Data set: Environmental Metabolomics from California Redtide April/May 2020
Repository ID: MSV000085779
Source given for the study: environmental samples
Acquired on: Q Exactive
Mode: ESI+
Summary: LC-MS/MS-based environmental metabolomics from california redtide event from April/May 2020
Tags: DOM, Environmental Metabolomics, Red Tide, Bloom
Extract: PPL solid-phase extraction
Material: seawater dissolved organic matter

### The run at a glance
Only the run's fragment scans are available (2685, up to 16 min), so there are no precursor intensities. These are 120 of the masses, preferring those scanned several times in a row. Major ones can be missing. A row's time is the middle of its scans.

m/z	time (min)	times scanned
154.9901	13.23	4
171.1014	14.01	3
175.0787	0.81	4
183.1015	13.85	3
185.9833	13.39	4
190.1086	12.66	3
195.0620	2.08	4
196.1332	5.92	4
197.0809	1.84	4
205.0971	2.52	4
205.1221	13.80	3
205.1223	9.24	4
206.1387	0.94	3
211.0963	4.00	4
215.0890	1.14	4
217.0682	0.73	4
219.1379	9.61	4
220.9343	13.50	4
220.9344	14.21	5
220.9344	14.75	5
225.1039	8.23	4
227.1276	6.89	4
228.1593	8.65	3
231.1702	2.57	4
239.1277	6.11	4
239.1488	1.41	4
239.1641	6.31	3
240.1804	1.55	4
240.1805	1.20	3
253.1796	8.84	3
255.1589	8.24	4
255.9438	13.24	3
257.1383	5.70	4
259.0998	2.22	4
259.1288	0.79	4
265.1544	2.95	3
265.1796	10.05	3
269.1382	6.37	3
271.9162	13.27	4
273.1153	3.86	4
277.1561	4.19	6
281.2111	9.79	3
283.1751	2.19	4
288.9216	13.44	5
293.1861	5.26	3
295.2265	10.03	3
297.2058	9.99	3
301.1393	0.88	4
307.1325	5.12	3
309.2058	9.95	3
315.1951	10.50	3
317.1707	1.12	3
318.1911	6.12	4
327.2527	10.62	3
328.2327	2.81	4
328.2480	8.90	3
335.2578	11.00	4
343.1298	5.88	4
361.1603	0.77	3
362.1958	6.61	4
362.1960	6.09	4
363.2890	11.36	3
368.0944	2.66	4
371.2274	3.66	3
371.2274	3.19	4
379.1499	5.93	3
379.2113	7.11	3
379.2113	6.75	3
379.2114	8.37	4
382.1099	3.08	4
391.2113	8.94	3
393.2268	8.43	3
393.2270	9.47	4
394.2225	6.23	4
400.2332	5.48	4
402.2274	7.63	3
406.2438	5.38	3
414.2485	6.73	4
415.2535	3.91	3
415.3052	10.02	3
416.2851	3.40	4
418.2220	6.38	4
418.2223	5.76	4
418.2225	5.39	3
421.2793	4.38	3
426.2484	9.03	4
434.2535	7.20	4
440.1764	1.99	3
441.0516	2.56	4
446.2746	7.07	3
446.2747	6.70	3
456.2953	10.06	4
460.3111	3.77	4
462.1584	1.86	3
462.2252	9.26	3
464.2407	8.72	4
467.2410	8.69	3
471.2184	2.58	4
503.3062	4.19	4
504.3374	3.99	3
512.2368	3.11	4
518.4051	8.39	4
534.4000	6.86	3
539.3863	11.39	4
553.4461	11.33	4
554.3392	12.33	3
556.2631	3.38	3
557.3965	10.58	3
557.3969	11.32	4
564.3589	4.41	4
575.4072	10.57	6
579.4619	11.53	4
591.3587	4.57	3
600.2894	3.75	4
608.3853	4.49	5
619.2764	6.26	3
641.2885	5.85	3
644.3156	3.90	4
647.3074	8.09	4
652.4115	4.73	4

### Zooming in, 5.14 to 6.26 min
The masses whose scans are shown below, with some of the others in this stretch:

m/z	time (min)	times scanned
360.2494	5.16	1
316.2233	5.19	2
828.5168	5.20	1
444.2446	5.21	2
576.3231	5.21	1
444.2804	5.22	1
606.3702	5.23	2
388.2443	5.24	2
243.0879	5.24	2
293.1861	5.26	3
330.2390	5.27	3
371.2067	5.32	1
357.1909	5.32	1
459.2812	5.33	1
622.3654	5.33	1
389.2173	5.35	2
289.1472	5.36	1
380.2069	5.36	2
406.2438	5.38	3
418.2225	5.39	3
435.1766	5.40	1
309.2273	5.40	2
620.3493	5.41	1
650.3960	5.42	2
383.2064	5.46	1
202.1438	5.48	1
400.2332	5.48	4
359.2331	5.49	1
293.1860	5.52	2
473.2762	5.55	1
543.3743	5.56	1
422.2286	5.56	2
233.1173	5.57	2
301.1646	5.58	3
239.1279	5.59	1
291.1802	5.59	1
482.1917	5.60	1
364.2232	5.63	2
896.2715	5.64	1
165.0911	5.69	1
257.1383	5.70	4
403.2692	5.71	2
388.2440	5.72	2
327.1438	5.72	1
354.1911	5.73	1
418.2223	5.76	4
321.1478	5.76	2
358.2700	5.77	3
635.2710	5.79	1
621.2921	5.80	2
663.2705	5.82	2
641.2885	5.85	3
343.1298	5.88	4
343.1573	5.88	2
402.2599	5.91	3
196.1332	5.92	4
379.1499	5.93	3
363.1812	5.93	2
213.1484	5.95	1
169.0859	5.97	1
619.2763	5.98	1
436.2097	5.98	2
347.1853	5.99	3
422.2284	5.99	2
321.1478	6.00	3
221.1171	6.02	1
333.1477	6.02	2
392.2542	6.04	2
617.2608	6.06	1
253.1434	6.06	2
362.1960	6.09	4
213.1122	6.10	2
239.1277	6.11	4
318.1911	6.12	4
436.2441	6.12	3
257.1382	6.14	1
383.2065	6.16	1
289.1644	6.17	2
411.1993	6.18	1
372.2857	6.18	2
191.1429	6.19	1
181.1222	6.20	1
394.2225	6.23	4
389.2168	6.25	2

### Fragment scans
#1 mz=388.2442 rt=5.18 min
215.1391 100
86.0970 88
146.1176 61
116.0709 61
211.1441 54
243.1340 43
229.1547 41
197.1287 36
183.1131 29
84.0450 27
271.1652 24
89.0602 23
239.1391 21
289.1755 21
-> Tentative formulas, best first: C18H34N3O6+ 0.89. If right, neutral C18H33N3O6, [M+H]+. If C18H34N3O6+: peaks explained: 289.1755 C13H25N2O5+, 271.1652 C13H23N2O4+, 243.1340 C11H19N2O4+, 239.1391 C12H19N2O3+, 229.1547 C11H21N2O3+, 215.1391 C10H19N2O3+, 211.1441 C11H19N2O2+, 197.1287 C10H17N2O2+, 183.1131 C9H15N2O2+, 146.1176 C7H16NO2+, 116.0709 C5H10NO2+, 89.0602 C4H9O2+, 86.0970 C5H12N+, 84.0450 C4H6NO+.

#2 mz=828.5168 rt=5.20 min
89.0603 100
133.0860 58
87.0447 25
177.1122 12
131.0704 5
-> Likely OCCOCCOCCOCCOCCOCCOCCOCCOCCOCCOCCOCCOCCOCCOCCOCCOCCOCCO (C36H74O19, [M+NH4]+). Likely class: Organooxygen compounds.
Fragment ions:
177.1122 C8H17O4+ (piece *CCOCCOCCOCCO)
131.0704 C6H11O3+
89.0603 C4H9O2+ (piece *CCOCCO)
87.0447 C4H7O2+
Ranked candidates for C36H74O19 [M+NH4]+:
OCCOCCOCCOCCOCCOCCOCCOCCOCCOCCOCCOCCOCCOCCOCCOCCOCCOCCO 0.70
not listed 0.30

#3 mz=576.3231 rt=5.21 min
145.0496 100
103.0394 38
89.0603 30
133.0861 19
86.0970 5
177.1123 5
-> Fragments with one fitting formula: 145.0496 C6H9O4+, 103.0394 C4H7O3+, 89.0603 C4H9O2+, 86.0970 C5H12N+. Possible markers: 89.0603 (polyethylene glycol unit).

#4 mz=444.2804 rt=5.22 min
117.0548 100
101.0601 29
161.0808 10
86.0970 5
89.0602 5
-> Ion formula probably C19H42NO10+.
Fragment ions:
161.0808 C7H13O4+
117.0548 C5H9O3+
101.0601 C5H9O2+
89.0602 C4H9O2+
86.0970 C5H12N+

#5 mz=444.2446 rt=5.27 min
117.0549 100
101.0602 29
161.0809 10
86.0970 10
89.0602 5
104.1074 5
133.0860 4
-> C18H38NO11+; most likely C18H34O11 as [M+NH4]+. No structure assigned. Likely class: Carboxylic acids and derivatives.
Fragment ions:
161.0809 C7H13O4+
117.0549 C5H9O3+
101.0602 C5H9O2+
89.0602 C4H9O2+
Ranked candidates for C18H34O11 [M+NH4]+:
COC(=O)COCCOCCOCCOCCOCCOCCOCC(=O)OC 0.45
O=C(O)CCOCCOCCOCCOCCOCCOCCOCCC(=O)O 0.16
not listed 0.39

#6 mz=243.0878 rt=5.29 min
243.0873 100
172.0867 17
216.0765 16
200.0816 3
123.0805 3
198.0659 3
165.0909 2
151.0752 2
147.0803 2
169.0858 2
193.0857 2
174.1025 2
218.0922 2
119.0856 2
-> Likely lumichrome, Cc1cc2nc3[nH]c(=O)[nH]c(=O)c3nc2cc1C or a close isomer (C12H10N4O2, [M+H]+). Likely class: Pteridines and derivatives.
Fragment ions:
243.0873 C12H11N4O2+ precursor
216.0765 C11H10N3O2+ loss of HCN
200.0816 C11H10N3O+ loss of HNCO
198.0659 C11H8N3O+ loss of CH3NO
172.0867 C10H10N3+ loss of C2HNO2
147.0803 C10H11O+ loss of C2N4O
119.0856 C9H11+ loss of C3N4O2
Ranked candidates for C12H10N4O2 [M+H]+:
lumichrome, Cc1cc2nc3[nH]c(=O)[nH]c(=O)c3nc2cc1C 0.37
8,9-dimethyl-1H-pyrimido[5,4-c]cinnoline-2,4-dione, Cc1cc2nnc3c(=O)[nH]c(=O)[nH]c3c2cc1C 0.07
not listed 0.56

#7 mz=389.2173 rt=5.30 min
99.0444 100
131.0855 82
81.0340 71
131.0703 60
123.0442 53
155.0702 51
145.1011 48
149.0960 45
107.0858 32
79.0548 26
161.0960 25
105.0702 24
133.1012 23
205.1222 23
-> Fragments with one fitting formula: 161.0960 C11H13O+, 155.0702 C8H11O3+, 149.0960 C10H13O+, 145.1011 C11H13+, 131.0855 C10H11+, 131.0703 C6H11O3+, 123.0442 C7H7O2+, 107.0858 C8H11+, 105.0702 C8H9+, 99.0444 C5H7O2+, 81.0340 C5H5O+, 79.0548 C6H7+.

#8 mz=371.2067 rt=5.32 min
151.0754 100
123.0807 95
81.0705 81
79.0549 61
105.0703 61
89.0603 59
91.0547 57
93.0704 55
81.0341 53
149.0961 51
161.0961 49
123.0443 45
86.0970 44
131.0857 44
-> Fragments with one fitting formula: 161.0961 C11H13O+, 149.0961 C10H13O+, 131.0857 C10H11+, 123.0443 C7H7O2+, 105.0703 C8H9+, 93.0704 C7H9+, 91.0547 C7H7+, 89.0603 C4H9O2+, 86.0970 C5H12N+. Possible markers: 91.0547 (benzyl or tropylium), 89.0603 (polyethylene glycol unit), 86.0970 (leucine or isoleucine immonium).

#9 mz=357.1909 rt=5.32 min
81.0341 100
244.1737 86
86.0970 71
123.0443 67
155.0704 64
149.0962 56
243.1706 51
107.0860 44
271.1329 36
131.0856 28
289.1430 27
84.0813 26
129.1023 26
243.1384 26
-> Fragments with one fitting formula: 155.0704 C8H11O3+, 149.0962 C10H13O+, 131.0856 C10H11+, 129.1023 C6H13N2O+, 123.0443 C7H7O2+, 107.0860 C8H11+, 86.0970 C5H12N+, 84.0813 C5H10N+. Possible markers: 86.0970 (leucine or isoleucine immonium), 84.0813 (lysine or pipecolate immonium).

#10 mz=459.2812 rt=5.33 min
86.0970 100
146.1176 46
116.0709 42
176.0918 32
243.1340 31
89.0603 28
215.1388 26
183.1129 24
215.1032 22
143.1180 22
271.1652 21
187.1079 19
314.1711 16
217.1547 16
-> Ion formula probably C21H39N4O7+.
Fragment ions:
314.1711 C14H24N3O5+ loss of C7H15NO2
271.1652 C13H23N2O4+ loss of C8H16N2O3
243.1340 C11H19N2O4+
217.1547 C10H21N2O3+
215.1388 C10H19N2O3+
215.1032 C9H15N2O4+
187.1079 C8H15N2O3+
183.1129 C9H15N2O2+
176.0918 C7H14NO4+
146.1176 C7H16NO2+
143.1180 C7H15N2O+
116.0709 C5H10NO2+
89.0603 C4H9O2+
86.0970 C5H12N+

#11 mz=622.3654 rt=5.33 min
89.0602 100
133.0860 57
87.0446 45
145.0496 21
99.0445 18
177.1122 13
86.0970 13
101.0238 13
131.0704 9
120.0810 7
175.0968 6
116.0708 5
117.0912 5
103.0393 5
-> Fragments with one fitting formula: 145.0496 C6H9O4+, 131.0704 C6H11O3+, 120.0810 C8H10N+, 116.0708 C5H10NO2+, 101.0238 C4H5O3+, 99.0445 C5H7O2+, 89.0602 C4H9O2+, 87.0446 C4H7O2+, 86.0970 C5H12N+. Possible markers: 89.0602 (polyethylene glycol unit).

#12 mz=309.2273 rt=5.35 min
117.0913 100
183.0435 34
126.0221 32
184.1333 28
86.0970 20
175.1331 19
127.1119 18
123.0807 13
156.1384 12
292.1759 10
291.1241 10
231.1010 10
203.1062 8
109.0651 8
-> Fragments with one fitting formula: 156.1384 C9H18NO+, 117.0913 C6H13O2+, 109.0651 C7H9O+, 86.0970 C5H12N+. Possible markers: 86.0970 (leucine or isoleucine immonium).

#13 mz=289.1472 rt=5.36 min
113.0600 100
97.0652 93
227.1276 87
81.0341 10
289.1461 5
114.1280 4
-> Ion formula probably C13H22NO6+. The selected precursor is its M+1 isotope peak.

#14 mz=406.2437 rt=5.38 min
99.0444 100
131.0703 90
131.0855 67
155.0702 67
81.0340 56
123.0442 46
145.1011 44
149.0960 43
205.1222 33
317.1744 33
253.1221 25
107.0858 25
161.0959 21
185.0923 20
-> Tentative formulas, best first: C19H36NO8+ 0.73. If right, neutral C19H32O8, [M+NH4]+. If C19H36NO8+: fragments: 317.1744 C19H25O4+, 205.1222 C13H17O2+, 161.0959 C11H13O+, 155.0702 C8H11O3+, 149.0960 C10H13O+, 145.1011 C11H13+, 131.0855 C10H11+, 131.0703 C6H11O3+, 123.0442 C7H7O2+, 107.0858 C8H11+, 99.0444 C5H7O2+, 81.0340 C5H5O+.

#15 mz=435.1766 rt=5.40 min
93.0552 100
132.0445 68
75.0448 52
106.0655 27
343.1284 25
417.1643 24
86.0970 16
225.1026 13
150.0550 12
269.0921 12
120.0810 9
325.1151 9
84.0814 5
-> C21H27N2O8+; most likely C21H26N2O8 as [M+H]+. No structure assigned. Likely class: Benzene and substituted derivatives.
Fragment ions:
343.1284 C18H19N2O5+ loss of C3H8O3
269.0921 C15H13N2O3+ loss of C6H14O5
225.1026 C14H13N2O+
150.0550 C8H8NO2+
132.0445 C8H6NO+
120.0810 C8H10N+
106.0655 C7H8N+
93.0552 C3H9O3+
86.0970 C5H12N+
84.0814 C5H10N+
75.0448 C3H7O2+
Ranked candidates for C21H26N2O8 [M+H]+:
O=C(Nc1ccc(Cc2ccc(NC(=O)OCC(O)CO)cc2)cc1)OCC(O)CO (in silico) 0.20
O=C(Nc1ccc(Cc2ccc(NC(=O)OC(CO)CO)cc2)cc1)OC(CO)CO 0.03
not listed 0.77

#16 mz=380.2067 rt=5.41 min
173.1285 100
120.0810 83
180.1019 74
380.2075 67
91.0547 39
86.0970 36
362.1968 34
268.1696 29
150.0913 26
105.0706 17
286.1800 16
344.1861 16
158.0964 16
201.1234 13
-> C20H30NO6+; most likely C20H29NO6 as [M+H]+. No structure assigned.
Fragment ions:
380.2075 C20H30NO6+ precursor
362.1968 C20H28NO5+ loss of H2O
344.1861 C20H26NO4+ loss of 2 H2O
286.1800 C18H24NO2+ loss of C2H6O4
268.1696 C18H22NO+
180.1019 C10H14NO2+
158.0964 C11H12N+
150.0913 C9H12NO+
120.0810 C8H10N+
105.0706 C8H9+
91.0547 C7H7+
86.0970 C5H12N+

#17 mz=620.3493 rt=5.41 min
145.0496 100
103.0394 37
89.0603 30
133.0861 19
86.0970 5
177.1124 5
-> Fragments with one fitting formula: 145.0496 C6H9O4+, 103.0394 C4H7O3+, 89.0603 C4H9O2+, 86.0970 C5H12N+. Possible markers: 89.0603 (polyethylene glycol unit).

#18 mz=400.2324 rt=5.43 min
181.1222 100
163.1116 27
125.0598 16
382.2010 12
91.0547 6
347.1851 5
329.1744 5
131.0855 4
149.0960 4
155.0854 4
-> C20H34NO7+; most likely C20H30O7 as [M+NH4]+. No structure assigned.
Fragment ions:
347.1851 C20H27O5+ loss of 2 H2O + NH3
329.1744 C20H25O4+
181.1222 C11H17O2+
163.1116 C11H15O+
155.0854 C12H11+
149.0960 C10H13O+
131.0855 C10H11+
125.0598 C7H9O2+
91.0547 C7H7+

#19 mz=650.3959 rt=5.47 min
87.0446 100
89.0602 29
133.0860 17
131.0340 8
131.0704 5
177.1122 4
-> Likely CC(=O)OCCOCCOCCOCCOCCOCCOCCOCCOCCOCCOCCOCCOCCO (C28H56O15, [M+NH4]+).
Fragment ions:
177.1122 C8H17O4+
131.0704 C6H11O3+
131.0340 C5H7O4+
89.0602 C4H9O2+
87.0446 C4H7O2+
Ranked candidates for C28H56O15 [M+NH4]+:
CC(=O)OCCOCCOCCOCCOCCOCCOCCOCCOCCOCCOCCOCCOCCO 0.75
not listed 0.25

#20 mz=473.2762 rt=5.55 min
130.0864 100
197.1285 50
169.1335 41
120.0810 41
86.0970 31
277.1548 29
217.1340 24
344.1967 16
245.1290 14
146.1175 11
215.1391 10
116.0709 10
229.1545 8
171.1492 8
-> Fragments with one fitting formula: 171.1492 C9H19N2O+, 169.1335 C9H17N2O+, 146.1175 C7H16NO2+, 130.0864 C6H12NO2+, 120.0810 C8H10N+, 116.0709 C5H10NO2+, 86.0970 C5H12N+. Possible markers: 120.0810 (phenylalanine immonium), 86.0970 (leucine or isoleucine immonium).

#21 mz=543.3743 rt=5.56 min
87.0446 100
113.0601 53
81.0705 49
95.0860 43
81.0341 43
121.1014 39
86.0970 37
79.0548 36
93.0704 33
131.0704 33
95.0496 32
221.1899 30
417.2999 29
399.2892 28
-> Fragments with one fitting formula: 131.0704 C6H11O3+, 113.0601 C6H9O2+, 95.0860 C7H11+, 95.0496 C6H7O+, 93.0704 C7H9+, 87.0446 C4H7O2+, 86.0970 C5H12N+, 81.0705 C6H9+, 81.0341 C5H5O+. Possible markers: 86.0970 (leucine or isoleucine immonium). Tentative formulas, best first: C27H51N4O7+ 0.11.

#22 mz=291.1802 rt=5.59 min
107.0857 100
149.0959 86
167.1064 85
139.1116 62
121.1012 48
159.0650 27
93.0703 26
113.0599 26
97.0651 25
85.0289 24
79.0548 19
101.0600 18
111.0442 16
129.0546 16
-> C14H27O6+; most likely C14H26O6 as [M+H]+. No structure assigned.
Fragment ions:
159.0650 C7H11O4+ loss of C7H16O2
149.0959 C10H13O+
139.1116 C9H15O+ loss of C5H12O5
129.0546 C6H9O3+ loss of C8H18O3
113.0599 C6H9O2+ loss of C8H18O4
111.0442 C6H7O2+
107.0857 C8H11+
101.0600 C5H9O2+ loss of C9H18O4
97.0651 C6H9O+ loss of C8H18O5
93.0703 C7H9+
85.0289 C4H5O2+
79.0548 C6H7+

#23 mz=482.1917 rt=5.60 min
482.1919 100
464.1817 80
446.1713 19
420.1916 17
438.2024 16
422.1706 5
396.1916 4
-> C25H28N3O7+; most likely C25H27N3O7 as [M+H]+. No structure assigned.
Fragment ions:
482.1919 C25H28N3O7+ precursor
464.1817 C25H26N3O6+ loss of H2O
446.1713 C25H24N3O5+ loss of 2 H2O
438.2024 C24H28N3O5+ loss of CO2
422.1706 C23H24N3O5+ loss of C2H4O2
420.1916 C24H26N3O4+ loss of CH2O3
396.1916 C22H26N3O4+ loss of C3H2O3

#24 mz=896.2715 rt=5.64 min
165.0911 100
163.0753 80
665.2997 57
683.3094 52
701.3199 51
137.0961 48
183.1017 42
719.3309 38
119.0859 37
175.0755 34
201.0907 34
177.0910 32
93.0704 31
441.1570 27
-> Fragments with one fitting formula: 137.0961 C9H13O+, 119.0859 C9H11+, 93.0704 C7H9+.

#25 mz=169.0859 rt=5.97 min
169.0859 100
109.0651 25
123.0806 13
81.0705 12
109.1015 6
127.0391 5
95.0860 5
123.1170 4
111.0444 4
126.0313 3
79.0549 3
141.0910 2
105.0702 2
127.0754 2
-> C9H13O3+; most likely C9H12O3 as [M+H]+. No structure assigned.
Fragment ions:
169.0859 C9H13O3+ precursor
141.0910 C8H13O2+ loss of CO
127.0754 C7H11O2+ loss of C2H2O
127.0391 C6H7O3+ loss of C3H6
126.0313 C6H6O3+•
111.0444 C6H7O2+ loss of C3H6O
109.0651 C7H9O+ loss of C2H4O2
105.0702 C8H9+ loss of CH2O2 + H2O
95.0860 C7H11+ loss of C2H2O3
81.0705 C6H9+ loss of C3H4O3
79.0549 C6H7+ loss of C3H6O3
Ranked candidates for C9H12O3 [M+H]+:
3-methyl-2-(3-oxobutyl)-2H-furan-5-one, CC(=O)CCC1OC(=O)C=C1C 0.13
3,5-dimethyl-5-(2-oxopropyl)furan-2-one, CC(=O)CC1(C)C=C(C)C(=O)O1 0.13
CC(=O)CCC1=C(C)COC1=O (in silico) 0.05
not listed 0.69

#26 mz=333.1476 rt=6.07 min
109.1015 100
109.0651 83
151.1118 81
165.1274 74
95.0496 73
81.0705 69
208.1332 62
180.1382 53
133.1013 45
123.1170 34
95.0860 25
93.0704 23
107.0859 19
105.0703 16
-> Tentative formulas, best first: C14H25N2O5S+ 0.60; C22H21O3+ 0.21; C17H22ClN4O+ 0.10. If right, neutral C14H24N2O5S, [M+H]+. If C14H25N2O5S+: fragments: 208.1332 C12H18NO2+, 180.1382 C11H18NO+, 165.1274 C11H17O+, 151.1118 C10H15O+, 123.1170 C9H15+, 109.1015 C8H13+, 109.0651 C7H9O+, 107.0859 C8H11+, 105.0703 C8H9+, 95.0860 C7H11+, 95.0496 C6H7O+, 93.0704 C7H9+, 81.0705 C6H9+.

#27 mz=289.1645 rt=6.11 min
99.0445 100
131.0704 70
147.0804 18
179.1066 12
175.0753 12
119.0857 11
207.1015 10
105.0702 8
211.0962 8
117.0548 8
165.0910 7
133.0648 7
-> Ion formula C14H25O6+; adduct and structure open.
Fragment ions:
211.0962 C11H15O4+
207.1015 C12H15O3+
179.1066 C11H15O2+
175.0753 C11H11O2+
147.0804 C10H11O+
133.0648 C9H9O+
131.0704 C6H11O3+ loss of C8H14O3
119.0857 C9H11+
117.0548 C5H9O3+ loss of C9H16O3
105.0702 C8H9+
99.0445 C5H7O2+ loss of C9H18O4

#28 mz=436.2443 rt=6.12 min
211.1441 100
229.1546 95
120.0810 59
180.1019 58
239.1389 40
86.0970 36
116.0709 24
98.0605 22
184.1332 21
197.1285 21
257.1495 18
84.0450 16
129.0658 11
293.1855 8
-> C22H34N3O6+; most likely C22H33N3O6 as [M+H]+. No structure assigned. Likely class: Polypeptides.
Fragment ions:
293.1855 C16H25N2O3+ loss of C6H9NO3
257.1495 C12H21N2O4+ loss of C10H13NO2
239.1389 C12H19N2O3+ loss of C10H15NO3
229.1546 C11H21N2O3+
211.1441 C11H19N2O2+
197.1285 C10H17N2O2+
184.1332 C10H18NO2+
180.1019 C10H14NO2+
129.0658 C5H9N2O2+
120.0810 C8H10N+
116.0709 C5H10NO2+
98.0605 C5H8NO+
86.0970 C5H12N+
84.0450 C4H6NO+

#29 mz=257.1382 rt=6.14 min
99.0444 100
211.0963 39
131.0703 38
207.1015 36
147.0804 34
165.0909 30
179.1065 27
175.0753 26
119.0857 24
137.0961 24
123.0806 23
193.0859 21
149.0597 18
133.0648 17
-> Ion formula C13H21O5+; adduct and structure open.
Fragment ions:
211.0963 C11H15O4+ loss of C2H6O
207.1015 C12H15O3+
193.0859 C11H13O3+
179.1065 C11H15O2+ loss of C2H6O3
175.0753 C11H11O2+
165.0909 C10H13O2+ loss of C3H8O3
147.0804 C10H11O+
137.0961 C9H13O+ loss of C4H8O4
133.0648 C9H9O+
131.0703 C6H11O3+ loss of C7H10O2
119.0857 C9H11+ loss of C4H10O5
99.0444 C5H7O2+ loss of C8H14O3

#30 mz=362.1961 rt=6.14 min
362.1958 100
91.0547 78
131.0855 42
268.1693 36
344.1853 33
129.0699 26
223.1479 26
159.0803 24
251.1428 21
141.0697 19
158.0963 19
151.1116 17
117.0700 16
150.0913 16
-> Ion formula C20H28NO5+; adduct and structure open.
Fragment ions:
362.1958 C20H28NO5+ precursor
344.1853 C20H26NO4+ loss of H2O
268.1693 C18H22NO+ loss of C2H6O4
251.1428 C18H19O+
223.1479 C17H19+ loss of C3H9NO5
159.0803 C11H11O+
158.0963 C11H12N+
151.1116 C10H15O+
150.0913 C9H12NO+
141.0697 C11H9+
131.0855 C10H11+
129.0699 C10H9+
117.0700 C9H9+
91.0547 C7H7+

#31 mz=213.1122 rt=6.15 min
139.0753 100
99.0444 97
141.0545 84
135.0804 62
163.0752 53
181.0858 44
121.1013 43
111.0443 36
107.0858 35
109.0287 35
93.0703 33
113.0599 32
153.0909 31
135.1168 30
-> Ion formula C11H17O4+; adduct and structure open.
Fragment ions:
181.0858 C10H13O3+ loss of CH4O
163.0752 C10H11O2+
153.0909 C9H13O2+ loss of C2H4O2
141.0545 C7H9O3+ loss of C4H8O
139.0753 C8H11O2+ loss of C3H6O2
135.1168 C10H15+ loss of CH2O4
135.0804 C9H11O+ loss of C2H6O3
113.0599 C6H9O2+ loss of C5H8O2
111.0443 C6H7O2+ loss of C5H10O2
109.0287 C6H5O2+ loss of C5H12O2
107.0858 C8H11+ loss of C3H6O4
99.0444 C5H7O2+ loss of C6H10O2
93.0703 C7H9+ loss of C4H8O4

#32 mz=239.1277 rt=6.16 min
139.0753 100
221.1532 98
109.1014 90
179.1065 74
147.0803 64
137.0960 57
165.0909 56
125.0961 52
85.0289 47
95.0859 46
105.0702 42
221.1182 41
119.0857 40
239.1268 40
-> Ion formula C13H19O4+; adduct and structure open.
Fragment ions:
239.1268 C13H19O4+ precursor
221.1182 C13H17O3+ loss of H2O
179.1065 C11H15O2+ loss of C2H4O2
165.0909 C10H13O2+ loss of C3H6O2
147.0803 C10H11O+ loss of C3H8O3
139.0753 C8H11O2+ loss of C5H8O2
137.0960 C9H13O+ loss of C4H6O3
125.0961 C8H13O+ loss of C5H6O3
119.0857 C9H11+ loss of C4H8O4
109.1014 C8H13+ loss of C5H6O4
105.0702 C8H9+ loss of C5H10O4
95.0859 C7H11+ loss of C6H8O4
85.0289 C4H5O2+ loss of C9H14O2

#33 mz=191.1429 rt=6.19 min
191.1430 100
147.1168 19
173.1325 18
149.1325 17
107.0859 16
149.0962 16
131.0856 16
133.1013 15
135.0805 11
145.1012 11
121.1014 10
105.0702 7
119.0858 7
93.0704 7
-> Ion formula C13H19O+; adduct and structure open.
Fragment ions:
191.1430 C13H19O+ precursor
173.1325 C13H17+ loss of H2O
149.1325 C11H17+ loss of C2H2O
149.0962 C10H13O+ loss of C3H6
147.1168 C11H15+ loss of C2H4O
145.1012 C11H13+ loss of C2H6O
135.0805 C9H11O+ loss of C4H8
131.0856 C10H11+ loss of C3H8O
119.0858 C9H11+ loss of C4H8O
107.0859 C8H11+ loss of C5H8O
105.0702 C8H9+ loss of C5H10O
93.0704 C7H9+ loss of C6H10O

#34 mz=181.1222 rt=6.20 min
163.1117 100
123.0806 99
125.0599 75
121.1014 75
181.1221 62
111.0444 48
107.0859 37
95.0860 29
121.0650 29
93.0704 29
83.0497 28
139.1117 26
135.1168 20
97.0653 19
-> Ion formula C11H17O2+; adduct and structure open.
Fragment ions:
181.1221 C11H17O2+ precursor
163.1117 C11H15O+ loss of H2O
139.1117 C9H15O+ loss of C2H2O
135.1168 C10H15+ loss of CH2O2
125.0599 C7H9O2+ loss of C4H8
121.0650 C8H9O+ loss of C3H8O
111.0444 C6H7O2+ loss of C5H10
107.0859 C8H11+ loss of C3H6O2
97.0653 C6H9O+ loss of C5H8O
95.0860 C7H11+ loss of C4H6O2
93.0704 C7H9+ loss of C4H8O2
83.0497 C5H7O+ loss of C6H10O

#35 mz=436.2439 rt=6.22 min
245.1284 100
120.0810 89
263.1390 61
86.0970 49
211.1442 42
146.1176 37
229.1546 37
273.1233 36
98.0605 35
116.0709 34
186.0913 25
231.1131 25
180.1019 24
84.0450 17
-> C22H34N3O6+; most likely C22H33N3O6 as [M+H]+. No structure assigned. Likely class: Polypeptides.
Fragment ions:
273.1233 C15H17N2O3+ loss of C7H17NO3
263.1390 C14H19N2O3+ loss of C8H15NO3
245.1284 C14H17N2O2+ loss of C8H17NO4
231.1131 C13H15N2O2+
229.1546 C11H21N2O3+
211.1442 C11H19N2O2+
186.0913 C12H12NO+
180.1019 C10H14NO2+
146.1176 C7H16NO2+
120.0810 C8H10N+
116.0709 C5H10NO2+
98.0605 C5H8NO+
86.0970 C5H12N+
84.0450 C4H6NO+

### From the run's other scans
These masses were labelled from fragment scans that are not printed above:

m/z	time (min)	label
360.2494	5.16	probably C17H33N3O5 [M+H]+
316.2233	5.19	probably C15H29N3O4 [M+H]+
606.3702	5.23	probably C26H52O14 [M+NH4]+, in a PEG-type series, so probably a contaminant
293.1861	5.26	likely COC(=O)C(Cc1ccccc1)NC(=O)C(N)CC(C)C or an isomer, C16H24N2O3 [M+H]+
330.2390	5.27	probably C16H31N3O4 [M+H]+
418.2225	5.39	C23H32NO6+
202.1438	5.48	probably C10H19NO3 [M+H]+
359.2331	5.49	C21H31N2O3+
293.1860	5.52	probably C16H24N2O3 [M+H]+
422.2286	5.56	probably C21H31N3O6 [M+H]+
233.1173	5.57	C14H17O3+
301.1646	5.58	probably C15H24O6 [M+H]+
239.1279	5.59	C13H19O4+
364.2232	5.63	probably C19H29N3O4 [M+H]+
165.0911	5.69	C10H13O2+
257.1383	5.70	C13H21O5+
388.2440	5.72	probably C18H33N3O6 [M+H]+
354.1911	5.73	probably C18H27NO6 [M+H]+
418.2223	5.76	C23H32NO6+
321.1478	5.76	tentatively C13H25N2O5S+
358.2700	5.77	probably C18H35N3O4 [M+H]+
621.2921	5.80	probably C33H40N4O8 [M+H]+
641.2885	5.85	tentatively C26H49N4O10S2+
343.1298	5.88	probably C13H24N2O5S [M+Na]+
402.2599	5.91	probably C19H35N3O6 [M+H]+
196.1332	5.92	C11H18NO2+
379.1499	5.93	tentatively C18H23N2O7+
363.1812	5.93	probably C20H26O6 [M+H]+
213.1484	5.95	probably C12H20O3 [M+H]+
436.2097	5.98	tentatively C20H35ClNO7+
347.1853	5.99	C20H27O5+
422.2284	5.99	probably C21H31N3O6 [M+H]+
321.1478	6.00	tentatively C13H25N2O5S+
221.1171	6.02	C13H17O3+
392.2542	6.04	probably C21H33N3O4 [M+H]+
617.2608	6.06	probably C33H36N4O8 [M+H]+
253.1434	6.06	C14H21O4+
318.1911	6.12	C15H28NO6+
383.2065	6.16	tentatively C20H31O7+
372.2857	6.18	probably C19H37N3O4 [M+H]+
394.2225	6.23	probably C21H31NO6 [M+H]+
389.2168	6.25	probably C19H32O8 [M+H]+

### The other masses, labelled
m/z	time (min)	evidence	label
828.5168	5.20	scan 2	likely OCCOCCOCCOCCOCCOCCOCCOCCOCCOCCOCCOCCOCCOCCOCCOCCOCCOCCO, C36H74O19 [M+NH4]+, usually a lab contaminant
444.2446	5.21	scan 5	probably C18H34O11 [M+NH4]+, in a PEG-type series, so probably a contaminant
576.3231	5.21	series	probably a PEG-type polymer or detergent, one of a series 44.026 Da apart in neutral mass
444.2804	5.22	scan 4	tentatively C19H42NO10+
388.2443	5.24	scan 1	unlabelled
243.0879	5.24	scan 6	likely lumichrome or an isomer, C12H10N4O2 [M+H]+
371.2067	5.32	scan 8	unlabelled
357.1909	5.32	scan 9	unlabelled
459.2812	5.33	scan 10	tentatively C21H39N4O7+
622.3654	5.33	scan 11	unlabelled
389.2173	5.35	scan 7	unlabelled
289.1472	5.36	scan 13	perhaps an isotope peak of C13H22NO6+
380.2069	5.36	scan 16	probably C20H29NO6 [M+H]+
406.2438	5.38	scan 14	unlabelled
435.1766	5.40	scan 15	probably C21H26N2O8 [M+H]+
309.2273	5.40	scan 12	unlabelled
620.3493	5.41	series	probably a PEG-type polymer or detergent, one of a series 44.026 Da apart in neutral mass
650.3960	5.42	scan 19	likely CC(=O)OCCOCCOCCOCCOCCOCCOCCOCCOCCOCCOCCOCCOCCO, C28H56O15 [M+NH4]+, usually a lab contaminant
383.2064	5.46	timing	probably [M+H]+ of the molecule that gives 400.2332 (C20H30O7)
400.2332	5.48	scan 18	probably C20H30O7 [M+NH4]+
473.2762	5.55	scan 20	unlabelled
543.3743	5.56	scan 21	unlabelled
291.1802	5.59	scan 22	probably C14H26O6 [M+H]+
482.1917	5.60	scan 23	probably C25H27N3O7 [M+H]+
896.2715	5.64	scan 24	unlabelled
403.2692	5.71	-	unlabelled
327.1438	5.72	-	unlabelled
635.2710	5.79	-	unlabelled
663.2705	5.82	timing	probably [2M+Na]+ of the molecule that gives 343.1298 (C13H24N2O5S)
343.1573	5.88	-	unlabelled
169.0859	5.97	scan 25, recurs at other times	probably C9H12O3 [M+H]+ (perhaps background, or a peak's tail)
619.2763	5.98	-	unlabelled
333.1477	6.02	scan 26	unlabelled
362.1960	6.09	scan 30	C20H28NO5+
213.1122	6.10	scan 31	C11H17O4+
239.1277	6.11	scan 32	C13H19O4+
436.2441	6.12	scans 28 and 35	probably C22H33N3O6 [M+H]+
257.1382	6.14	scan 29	C13H21O5+
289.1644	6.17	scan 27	C14H25O6+
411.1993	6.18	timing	probably [M+Na]+ of the molecule that gives 389.2168 (C19H32O8)
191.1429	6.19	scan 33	C13H19O+
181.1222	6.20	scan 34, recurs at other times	C11H17O2+ (perhaps background, or a peak's tail)

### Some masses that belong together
- At 5.48 min, 2 masses probably come from one molecule, C20H30O7: 400.2332 [M+NH4]+ and 383.2064 [M+H]+.
- At 5.88 min, 2 masses probably come from one molecule, C13H24N2O5S: 343.1298 [M+Na]+ and 663.2705 [2M+Na]+.
- At 6.25 min, 2 masses probably come from one molecule, C19H32O8: 389.2168 [M+H]+ and 411.1993 [M+Na]+.